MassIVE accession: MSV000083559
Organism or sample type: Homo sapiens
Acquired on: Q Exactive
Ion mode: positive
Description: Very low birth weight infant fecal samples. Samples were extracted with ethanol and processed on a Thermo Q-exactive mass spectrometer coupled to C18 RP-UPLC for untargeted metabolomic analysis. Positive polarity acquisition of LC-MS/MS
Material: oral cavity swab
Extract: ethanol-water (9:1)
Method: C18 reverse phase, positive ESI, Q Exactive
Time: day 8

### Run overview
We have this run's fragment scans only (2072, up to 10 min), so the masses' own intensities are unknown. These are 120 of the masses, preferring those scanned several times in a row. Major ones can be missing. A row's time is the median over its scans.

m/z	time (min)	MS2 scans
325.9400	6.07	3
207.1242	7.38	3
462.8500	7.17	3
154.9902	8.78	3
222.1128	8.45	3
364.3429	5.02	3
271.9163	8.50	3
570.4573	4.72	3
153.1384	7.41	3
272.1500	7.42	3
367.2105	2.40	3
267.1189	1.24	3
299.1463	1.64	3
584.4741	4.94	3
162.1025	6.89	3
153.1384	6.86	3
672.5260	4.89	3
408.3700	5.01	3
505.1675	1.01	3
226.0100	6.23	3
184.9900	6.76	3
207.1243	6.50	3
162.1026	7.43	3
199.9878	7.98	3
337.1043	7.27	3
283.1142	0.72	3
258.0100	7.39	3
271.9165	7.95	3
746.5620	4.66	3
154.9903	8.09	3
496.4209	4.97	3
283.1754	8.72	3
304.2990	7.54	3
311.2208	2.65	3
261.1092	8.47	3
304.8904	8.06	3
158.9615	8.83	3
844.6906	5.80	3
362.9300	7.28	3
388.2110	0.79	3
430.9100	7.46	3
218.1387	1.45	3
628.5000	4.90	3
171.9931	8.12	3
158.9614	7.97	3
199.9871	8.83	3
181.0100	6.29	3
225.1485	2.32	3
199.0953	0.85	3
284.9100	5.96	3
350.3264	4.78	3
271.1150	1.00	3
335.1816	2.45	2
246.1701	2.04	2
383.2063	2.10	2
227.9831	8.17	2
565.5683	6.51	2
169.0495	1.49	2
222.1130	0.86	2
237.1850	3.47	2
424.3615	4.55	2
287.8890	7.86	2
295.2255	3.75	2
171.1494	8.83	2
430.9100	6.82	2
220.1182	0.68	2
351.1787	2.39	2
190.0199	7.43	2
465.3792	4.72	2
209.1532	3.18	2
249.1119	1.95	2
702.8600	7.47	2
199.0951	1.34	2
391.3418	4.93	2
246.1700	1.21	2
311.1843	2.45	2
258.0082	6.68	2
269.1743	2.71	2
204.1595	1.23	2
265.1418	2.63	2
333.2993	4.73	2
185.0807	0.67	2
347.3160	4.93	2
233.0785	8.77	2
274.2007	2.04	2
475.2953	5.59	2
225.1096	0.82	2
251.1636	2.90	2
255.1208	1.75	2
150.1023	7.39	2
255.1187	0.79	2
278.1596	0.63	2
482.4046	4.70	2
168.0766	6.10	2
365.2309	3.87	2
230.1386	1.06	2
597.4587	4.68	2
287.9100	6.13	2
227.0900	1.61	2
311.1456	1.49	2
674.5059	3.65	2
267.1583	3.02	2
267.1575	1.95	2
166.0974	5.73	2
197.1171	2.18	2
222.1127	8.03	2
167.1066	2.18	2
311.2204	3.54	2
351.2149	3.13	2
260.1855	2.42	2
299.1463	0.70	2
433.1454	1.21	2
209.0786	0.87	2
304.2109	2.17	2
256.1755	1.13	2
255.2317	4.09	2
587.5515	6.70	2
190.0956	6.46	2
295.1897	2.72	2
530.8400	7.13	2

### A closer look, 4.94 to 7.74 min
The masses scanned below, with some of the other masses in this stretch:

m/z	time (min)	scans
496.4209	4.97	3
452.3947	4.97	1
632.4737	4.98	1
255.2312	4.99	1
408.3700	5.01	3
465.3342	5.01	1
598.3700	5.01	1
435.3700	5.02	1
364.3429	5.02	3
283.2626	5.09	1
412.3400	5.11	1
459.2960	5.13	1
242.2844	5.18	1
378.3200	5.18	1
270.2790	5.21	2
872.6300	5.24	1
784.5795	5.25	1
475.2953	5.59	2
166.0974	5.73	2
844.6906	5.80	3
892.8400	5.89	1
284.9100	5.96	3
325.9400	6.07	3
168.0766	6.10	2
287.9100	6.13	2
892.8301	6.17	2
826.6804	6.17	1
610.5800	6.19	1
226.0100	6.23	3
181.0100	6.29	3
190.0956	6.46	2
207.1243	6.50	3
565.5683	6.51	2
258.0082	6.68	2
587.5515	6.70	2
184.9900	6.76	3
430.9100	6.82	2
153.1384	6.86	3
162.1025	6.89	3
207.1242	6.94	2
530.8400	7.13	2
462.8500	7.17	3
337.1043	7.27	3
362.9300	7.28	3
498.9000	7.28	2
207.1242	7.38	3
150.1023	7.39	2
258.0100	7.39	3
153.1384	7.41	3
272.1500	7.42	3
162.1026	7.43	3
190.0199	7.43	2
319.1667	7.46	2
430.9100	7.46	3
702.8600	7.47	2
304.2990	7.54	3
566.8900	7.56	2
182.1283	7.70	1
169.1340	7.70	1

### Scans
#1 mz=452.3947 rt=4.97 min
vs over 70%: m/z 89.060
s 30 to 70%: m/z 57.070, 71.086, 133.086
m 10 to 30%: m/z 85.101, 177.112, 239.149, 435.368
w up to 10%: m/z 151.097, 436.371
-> Tentatively CCCCCCCCCCCCCCOCCOCCOCCOCCOCCO or a related isomer (C24H50O6, [M+NH4]+). Estimated probability 0.55. Likely class: Organooxygen compounds.
Peak formulas, by exact mass: m/z 57.070 C4H9+; m/z 71.086 C5H11+; m/z 85.101 C6H13+; m/z 151.097 C6H15O4+; m/z 239.149 C10H23O6+; m/z 435.368 C24H51O6+

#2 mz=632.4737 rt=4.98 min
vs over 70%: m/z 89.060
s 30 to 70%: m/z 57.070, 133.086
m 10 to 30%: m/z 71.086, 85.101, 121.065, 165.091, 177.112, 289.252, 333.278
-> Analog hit: Nonoxynol-9 | CCCCCCCCCc1ccc(OCCOCCOCCOCCOCCOCCOCCOCCOCCO)cc1 | [M+NH4]+ | delta -1.9793 | +CH2 -O. Formula C34H62O9, [M+NH4]+. Treat the relationship as a lead only.
Peak formulas, by exact mass: m/z 57.070 C4H9+; m/z 71.086 C5H11+; m/z 85.101 C6H13+; m/z 121.065 C8H9O+; m/z 165.091 C10H13O2+; m/z 289.252 C20H33O+; m/z 333.278 C22H37O2+

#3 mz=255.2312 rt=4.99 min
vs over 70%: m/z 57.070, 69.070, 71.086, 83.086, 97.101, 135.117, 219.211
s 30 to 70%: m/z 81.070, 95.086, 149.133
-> The ion is C16H31O2+. Estimated probability 1.00. Likely class: Fatty Acyls.
Peak formulas, by exact mass: m/z 57.070 C4H9+; m/z 69.070 C5H9+; m/z 71.086 C5H11+; m/z 81.070 C6H9+; m/z 83.086 C6H11+; m/z 95.086 C7H11+; m/z 97.101 C7H13+; m/z 135.117 C10H15+; m/z 219.211 C16H27+

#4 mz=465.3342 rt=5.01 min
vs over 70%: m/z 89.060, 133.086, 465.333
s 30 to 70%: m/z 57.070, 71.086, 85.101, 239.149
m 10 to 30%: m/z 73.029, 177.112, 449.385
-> The ion is C29H46NaO3+. Estimated probability 0.94. Likely class: Steroids and steroid derivatives. This ion alone may not settle the call.
Peak formulas, by exact mass: m/z 57.070 C4H9+; m/z 71.086 C5H11+; m/z 73.029 C3H5O2+; m/z 85.101 C6H13+; m/z 465.333 C29H46NaO3+ precursor

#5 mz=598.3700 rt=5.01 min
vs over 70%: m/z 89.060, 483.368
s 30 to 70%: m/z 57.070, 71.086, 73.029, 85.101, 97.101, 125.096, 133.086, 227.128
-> The ion is C28H57NO10P+. Estimated probability 0.99. Likely class: Glycerophospholipids.
Peak formulas, by exact mass: m/z 57.070 C4H9+; m/z 71.086 C5H11+; m/z 73.029 C3H5O2+; m/z 85.101 C6H13+; m/z 89.060 C4H9O2+; m/z 97.101 C7H13+; m/z 125.096 C8H13O+; m/z 133.086 C6H13O3+; m/z 227.128 C12H19O4+

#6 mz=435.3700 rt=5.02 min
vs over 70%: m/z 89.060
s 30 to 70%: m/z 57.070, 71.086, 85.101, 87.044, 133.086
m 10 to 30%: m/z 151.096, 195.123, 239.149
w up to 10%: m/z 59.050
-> Appears at about the same time as scan 1, and together they fit one molecule, C24H50O6, as [M+NH4]+ there and [M+H]+ here. The ion is then C24H51O6+.
Peak formulas, by exact mass: m/z 57.070 C4H9+; m/z 71.086 C5H11+; m/z 85.101 C6H13+; m/z 87.044 C4H7O2+; m/z 151.096 C6H15O4+; m/z 195.123 C8H19O5+; m/z 239.149 C10H23O6+

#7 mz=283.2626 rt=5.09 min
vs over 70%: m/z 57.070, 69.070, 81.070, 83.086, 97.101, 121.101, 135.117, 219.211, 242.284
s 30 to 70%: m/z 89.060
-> Level 3: C18H34O2 | [M+H]+ | FA 18:1 or isomer. Belongs to fatty acid.
Peak formulas, by exact mass: m/z 57.070 C4H9+; m/z 69.070 C5H9+; m/z 81.070 C6H9+; m/z 83.086 C6H11+; m/z 97.101 C7H13+; m/z 121.101 C9H13+; m/z 135.117 C10H15+; m/z 219.211 C16H27+

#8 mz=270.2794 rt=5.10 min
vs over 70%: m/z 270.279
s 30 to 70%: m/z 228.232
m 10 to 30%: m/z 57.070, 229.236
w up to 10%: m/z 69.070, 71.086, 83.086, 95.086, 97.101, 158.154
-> Likely formula C17H35NO ([M+H]+, ion C17H36NO+). Estimated probability 0.95.
Peak formulas, by exact mass: m/z 57.070 C4H9+; m/z 69.070 C5H9+; m/z 71.086 C5H11+; m/z 83.086 C6H11+; m/z 95.086 C7H11+; m/z 97.101 C7H13+; m/z 158.154 C9H20NO+; m/z 228.232 C14H30NO+; m/z 270.279 C17H36NO+ precursor

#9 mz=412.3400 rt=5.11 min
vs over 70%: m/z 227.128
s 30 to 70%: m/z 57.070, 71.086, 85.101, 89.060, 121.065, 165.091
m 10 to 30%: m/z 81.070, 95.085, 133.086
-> Likely formula C24H42O4 ([M+NH4]+, ion C24H46NO4+). Estimated probability 0.96.
Peak formulas, by exact mass: m/z 57.070 C4H9+; m/z 71.086 C5H11+; m/z 81.070 C6H9+; m/z 85.101 C6H13+; m/z 95.085 C7H11+; m/z 121.065 C8H9O+; m/z 165.091 C10H13O2+; m/z 227.128 C12H19O4+
Ranked candidates for C24H42O4 [M+NH4]+: 2-[2-(2-dodecoxyethoxy)ethoxy]ethoxybenzene, CCCCCCCCCCCCOCCOCCOCCOc1ccccc1 (0.16); none of these (0.84)

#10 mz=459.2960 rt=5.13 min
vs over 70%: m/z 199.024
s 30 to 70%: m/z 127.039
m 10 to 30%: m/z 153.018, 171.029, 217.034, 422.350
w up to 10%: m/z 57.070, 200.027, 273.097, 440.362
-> Likely formula C24H42O8 ([M+H]+, ion C24H43O8+). Estimated probability 0.96. Likely class: Carboxylic acids and derivatives.
Peak formulas, by exact mass: m/z 57.070 C4H9+; m/z 127.039 C6H7O3+; m/z 153.018 C7H5O4+; m/z 171.029 C7H7O5+; m/z 199.024 C8H7O6+; m/z 217.034 C8H9O7+; m/z 273.097 C12H17O7+
Ranked candidates for C24H42O8 [M+H]+: tetrabutyl butane-1,2,3,4-tetracarboxylate, CCCCOC(=O)CC(C(=O)OCCCC)C(CC(=O)OCCCC)C(=O)OCCCC (0.37); tetrakis(2-methylpropyl) butane-1,2,3,4-tetracarboxylate, CC(C)COC(=O)CC(C(=O)OCC(C)C)C(CC(=O)OCC(C)C)C(=O)OCC(C)C (0.13); tetrabutan-2-yl butane-1,2,3,4-tetracarboxylate, CCC(C)OC(=O)CC(C(=O)OC(C)CC)C(CC(=O)OC(C)CC)C(=O)OC(C)CC (0.04); tetratert-butyl butane-1,2,3,4-tetracarboxylate, CC(C)(C)OC(=O)CC(C(=O)OC(C)(C)C)C(CC(=O)OC(C)(C)C)C(=O)OC(C)(C)C (0.03); none of these (0.43)

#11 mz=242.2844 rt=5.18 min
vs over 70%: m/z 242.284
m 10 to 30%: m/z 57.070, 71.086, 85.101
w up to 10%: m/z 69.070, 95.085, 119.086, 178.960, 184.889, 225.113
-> The ion is C16H36N+. Estimated probability 1.00. Likely class: Organonitrogen compounds.
Peak formulas, by exact mass: m/z 57.070 C4H9+; m/z 69.070 C5H9+; m/z 71.086 C5H11+; m/z 85.101 C6H13+; m/z 242.284 C16H36N+ precursor

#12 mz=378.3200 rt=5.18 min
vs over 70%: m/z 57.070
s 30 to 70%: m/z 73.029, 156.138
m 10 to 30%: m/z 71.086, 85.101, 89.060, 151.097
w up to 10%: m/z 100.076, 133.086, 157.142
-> The ion is C20H44NO5+. Estimated probability 0.96.
Peak formulas, by exact mass: m/z 57.070 C4H9+; m/z 71.086 C5H11+; m/z 73.029 C3H5O2+; m/z 85.101 C6H13+; m/z 151.097 C6H15O4+; m/z 156.138 C9H18NO+

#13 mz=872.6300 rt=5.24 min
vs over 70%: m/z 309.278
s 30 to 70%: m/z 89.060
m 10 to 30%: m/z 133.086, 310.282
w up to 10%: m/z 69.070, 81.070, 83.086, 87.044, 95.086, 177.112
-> Likely formula C44H86O15 ([M+NH4]+, ion C44H90NO15+). Estimated probability 0.91.
Peak formulas, by exact mass: m/z 69.070 C5H9+; m/z 87.044 C4H7O2+; m/z 89.060 C4H9O2+; m/z 95.086 C7H11+; m/z 133.086 C6H13O3+; m/z 177.112 C8H17O4+; m/z 309.278 C20H37O2+
Ranked candidates for C44H86O15 [M+NH4]+: CCCCCCCCC=CCCCCCCCC(=O)OCCOCCOCCOCCOCCOCCOCCOCCOCCOCCOCCOCCOCCO (in silico) (0.20); none of these (0.80)

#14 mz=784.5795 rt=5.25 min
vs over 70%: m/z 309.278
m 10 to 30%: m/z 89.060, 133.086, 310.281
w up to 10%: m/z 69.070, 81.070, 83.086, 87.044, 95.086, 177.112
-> Likely formula C40H78O13 ([M+NH4]+, ion C40H82NO13+). Estimated probability 0.98.
Peak formulas, by exact mass: m/z 69.070 C5H9+; m/z 89.060 C4H9O2+; m/z 133.086 C6H13O3+; m/z 177.112 C8H17O4+; m/z 309.278 C20H37O2+
Ranked candidates for C40H78O13 [M+NH4]+: CCCCCCCCC=CCCCCCCCC(=O)OCCOCCOCCOCCOCCOCCOCCOCCOCCOCCOCCO (in silico) (0.20); none of these (0.80)

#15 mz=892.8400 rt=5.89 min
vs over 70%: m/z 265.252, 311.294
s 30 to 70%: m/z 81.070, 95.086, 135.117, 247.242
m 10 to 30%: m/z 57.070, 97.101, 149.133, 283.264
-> Ion formula probably C56H110NO6+.
Peak formulas, by exact mass: m/z 57.070 C4H9+; m/z 81.070 C6H9+; m/z 95.086 C7H11+; m/z 97.101 C7H13+; m/z 135.117 C10H15+; m/z 149.133 C11H17+; m/z 247.242 C18H31+; m/z 265.252 C18H33O+; m/z 283.264 C18H35O2+; m/z 311.294 C20H39O2+

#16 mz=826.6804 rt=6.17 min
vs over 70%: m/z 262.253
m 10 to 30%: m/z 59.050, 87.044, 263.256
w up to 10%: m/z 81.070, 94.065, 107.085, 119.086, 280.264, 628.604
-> Likely formula C48H91NO9 ([M+H]+, ion C48H92NO9+). Estimated probability 0.91. Likely class: Sphingolipids.
Peak formulas, by exact mass: m/z 59.050 C3H7O+; m/z 81.070 C6H9+; m/z 87.044 C4H7O2+; m/z 94.065 C6H8N+; m/z 107.085 C8H11+; m/z 119.086 C9H11+; m/z 262.253 C18H32N+; m/z 280.264 C18H34NO+; m/z 628.604 C42H78NO2+

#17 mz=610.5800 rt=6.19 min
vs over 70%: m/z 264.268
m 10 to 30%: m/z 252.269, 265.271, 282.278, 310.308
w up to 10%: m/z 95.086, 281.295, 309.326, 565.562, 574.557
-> Likely formula C38H75NO4 ([M+H]+, ion C38H76NO4+). Estimated probability 0.90. Likely class: Sphingolipids. This scan alone may not settle the call.
Peak formulas, by exact mass: m/z 95.086 C7H11+; m/z 252.269 C17H34N+; m/z 264.268 C18H34N+; m/z 282.278 C18H36NO+; m/z 310.308 C20H40NO+; m/z 574.557 C38H72NO2+

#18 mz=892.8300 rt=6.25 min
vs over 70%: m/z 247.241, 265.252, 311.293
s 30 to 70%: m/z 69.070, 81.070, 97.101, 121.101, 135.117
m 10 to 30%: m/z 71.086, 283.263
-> Ion formula probably C56H110NO6+.
Peak formulas, by exact mass: m/z 69.070 C5H9+; m/z 71.086 C5H11+; m/z 81.070 C6H9+; m/z 97.101 C7H13+; m/z 121.101 C9H13+; m/z 135.117 C10H15+; m/z 247.241 C18H31+; m/z 265.252 C18H33O+; m/z 283.263 C18H35O2+; m/z 311.293 C20H39O2+

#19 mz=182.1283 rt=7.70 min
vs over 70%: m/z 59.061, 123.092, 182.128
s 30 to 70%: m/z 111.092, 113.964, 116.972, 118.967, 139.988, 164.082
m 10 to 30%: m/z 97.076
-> Likely formula C9H15N3O ([M+H]+, ion C9H16N3O+). Estimated probability 0.86.
Peak formulas, by exact mass: m/z 59.061 C2H7N2+; m/z 97.076 C5H9N2+; m/z 111.092 C6H11N2+; m/z 123.092 C7H11N2+; m/z 182.128 C9H16N3O+ precursor
Ranked candidates for C9H15N3O [M+H]+: Azepexole, CCN1CCc2nc(N)oc2CC1 (0.35); CN1CCCC2=C1NCCNC2=O (0.03); none of these (0.62)

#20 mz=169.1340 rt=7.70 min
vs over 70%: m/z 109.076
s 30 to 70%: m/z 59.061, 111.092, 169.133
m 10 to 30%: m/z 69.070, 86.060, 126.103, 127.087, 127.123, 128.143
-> Likely formula C9H16N2O ([M+H]+, ion C9H17N2O+). Estimated probability 0.81.
Peak formulas, by exact mass: m/z 59.061 C2H7N2+; m/z 69.070 C5H9+; m/z 86.060 C4H8NO+; m/z 109.076 C6H9N2+; m/z 111.092 C6H11N2+; m/z 127.087 C6H11N2O+; m/z 127.123 C7H15N2+; m/z 169.133 C9H17N2O+ precursor

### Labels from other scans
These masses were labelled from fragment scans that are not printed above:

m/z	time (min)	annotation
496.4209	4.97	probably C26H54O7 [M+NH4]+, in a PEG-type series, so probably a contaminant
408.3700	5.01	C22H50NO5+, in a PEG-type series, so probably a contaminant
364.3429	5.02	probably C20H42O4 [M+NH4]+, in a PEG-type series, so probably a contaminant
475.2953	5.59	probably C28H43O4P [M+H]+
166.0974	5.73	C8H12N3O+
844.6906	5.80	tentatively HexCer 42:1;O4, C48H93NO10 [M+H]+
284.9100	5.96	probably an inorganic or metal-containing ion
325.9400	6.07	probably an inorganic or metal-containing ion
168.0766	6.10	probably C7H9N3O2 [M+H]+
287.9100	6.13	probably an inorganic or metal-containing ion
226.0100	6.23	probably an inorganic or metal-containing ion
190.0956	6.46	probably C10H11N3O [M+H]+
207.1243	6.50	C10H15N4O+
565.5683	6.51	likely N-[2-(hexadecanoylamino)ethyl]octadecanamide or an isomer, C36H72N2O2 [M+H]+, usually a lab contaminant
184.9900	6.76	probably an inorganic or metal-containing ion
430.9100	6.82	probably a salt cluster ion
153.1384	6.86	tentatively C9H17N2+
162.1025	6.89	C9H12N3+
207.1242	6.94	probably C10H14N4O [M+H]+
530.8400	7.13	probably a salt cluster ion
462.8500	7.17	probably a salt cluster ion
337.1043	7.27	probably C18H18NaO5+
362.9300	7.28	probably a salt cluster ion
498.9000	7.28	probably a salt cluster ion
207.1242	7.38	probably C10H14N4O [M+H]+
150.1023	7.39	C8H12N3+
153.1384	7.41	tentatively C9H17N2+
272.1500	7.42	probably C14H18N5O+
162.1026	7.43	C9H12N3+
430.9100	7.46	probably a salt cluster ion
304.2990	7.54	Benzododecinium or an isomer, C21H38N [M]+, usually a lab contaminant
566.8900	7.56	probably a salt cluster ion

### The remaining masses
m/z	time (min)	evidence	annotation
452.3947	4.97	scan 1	tentatively CCCCCCCCCCCCCCOCCOCCOCCOCCOCCO or an isomer, C24H50O6 [M+NH4]+, usually a lab contaminant
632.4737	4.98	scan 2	probably C34H62O9 [M+NH4]+
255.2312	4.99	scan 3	C16H31O2+
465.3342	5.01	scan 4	probably C29H46NaO3+
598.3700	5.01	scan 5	C28H57NO10P+
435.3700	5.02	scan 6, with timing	probably [M+H]+ of the molecule that gives 452.3947 (tentatively CCCCCCCCCCCCCCOCCOCCOCCOCCOCCO or an isomer), usually a lab contaminant
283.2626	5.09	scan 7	tentatively FA 18:1 or an isomer, C18H34O2 [M+H]+
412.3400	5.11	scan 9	probably C24H42O4 [M+NH4]+
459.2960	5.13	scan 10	probably C24H42O8 [M+H]+
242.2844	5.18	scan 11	C16H36N+
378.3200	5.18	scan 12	C20H44NO5+
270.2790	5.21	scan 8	probably C17H35NO [M+H]+
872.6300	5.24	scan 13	probably C44H86O15 [M+NH4]+
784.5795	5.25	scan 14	probably C40H78O13 [M+NH4]+
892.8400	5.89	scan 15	tentatively C56H110NO6+
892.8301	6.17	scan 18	tentatively C56H110NO6+
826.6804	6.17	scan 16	probably C48H91NO9 [M+H]+
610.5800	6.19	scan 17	probably C38H75NO4 [M+H]+
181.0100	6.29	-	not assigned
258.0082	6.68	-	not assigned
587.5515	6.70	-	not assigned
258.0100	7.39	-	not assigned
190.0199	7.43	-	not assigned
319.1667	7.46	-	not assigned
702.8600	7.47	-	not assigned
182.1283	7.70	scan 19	probably C9H15N3O [M+H]+
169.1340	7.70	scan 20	probably C9H16N2O [M+H]+

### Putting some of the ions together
- At 4.97 min, 2 masses probably come from one molecule, tentatively CCCCCCCCCCCCCCOCCOCCOCCOCCOCCO or an isomer (C24H50O6), usually a lab contaminant: 452.3947 [M+NH4]+ and 435.3700 [M+H]+.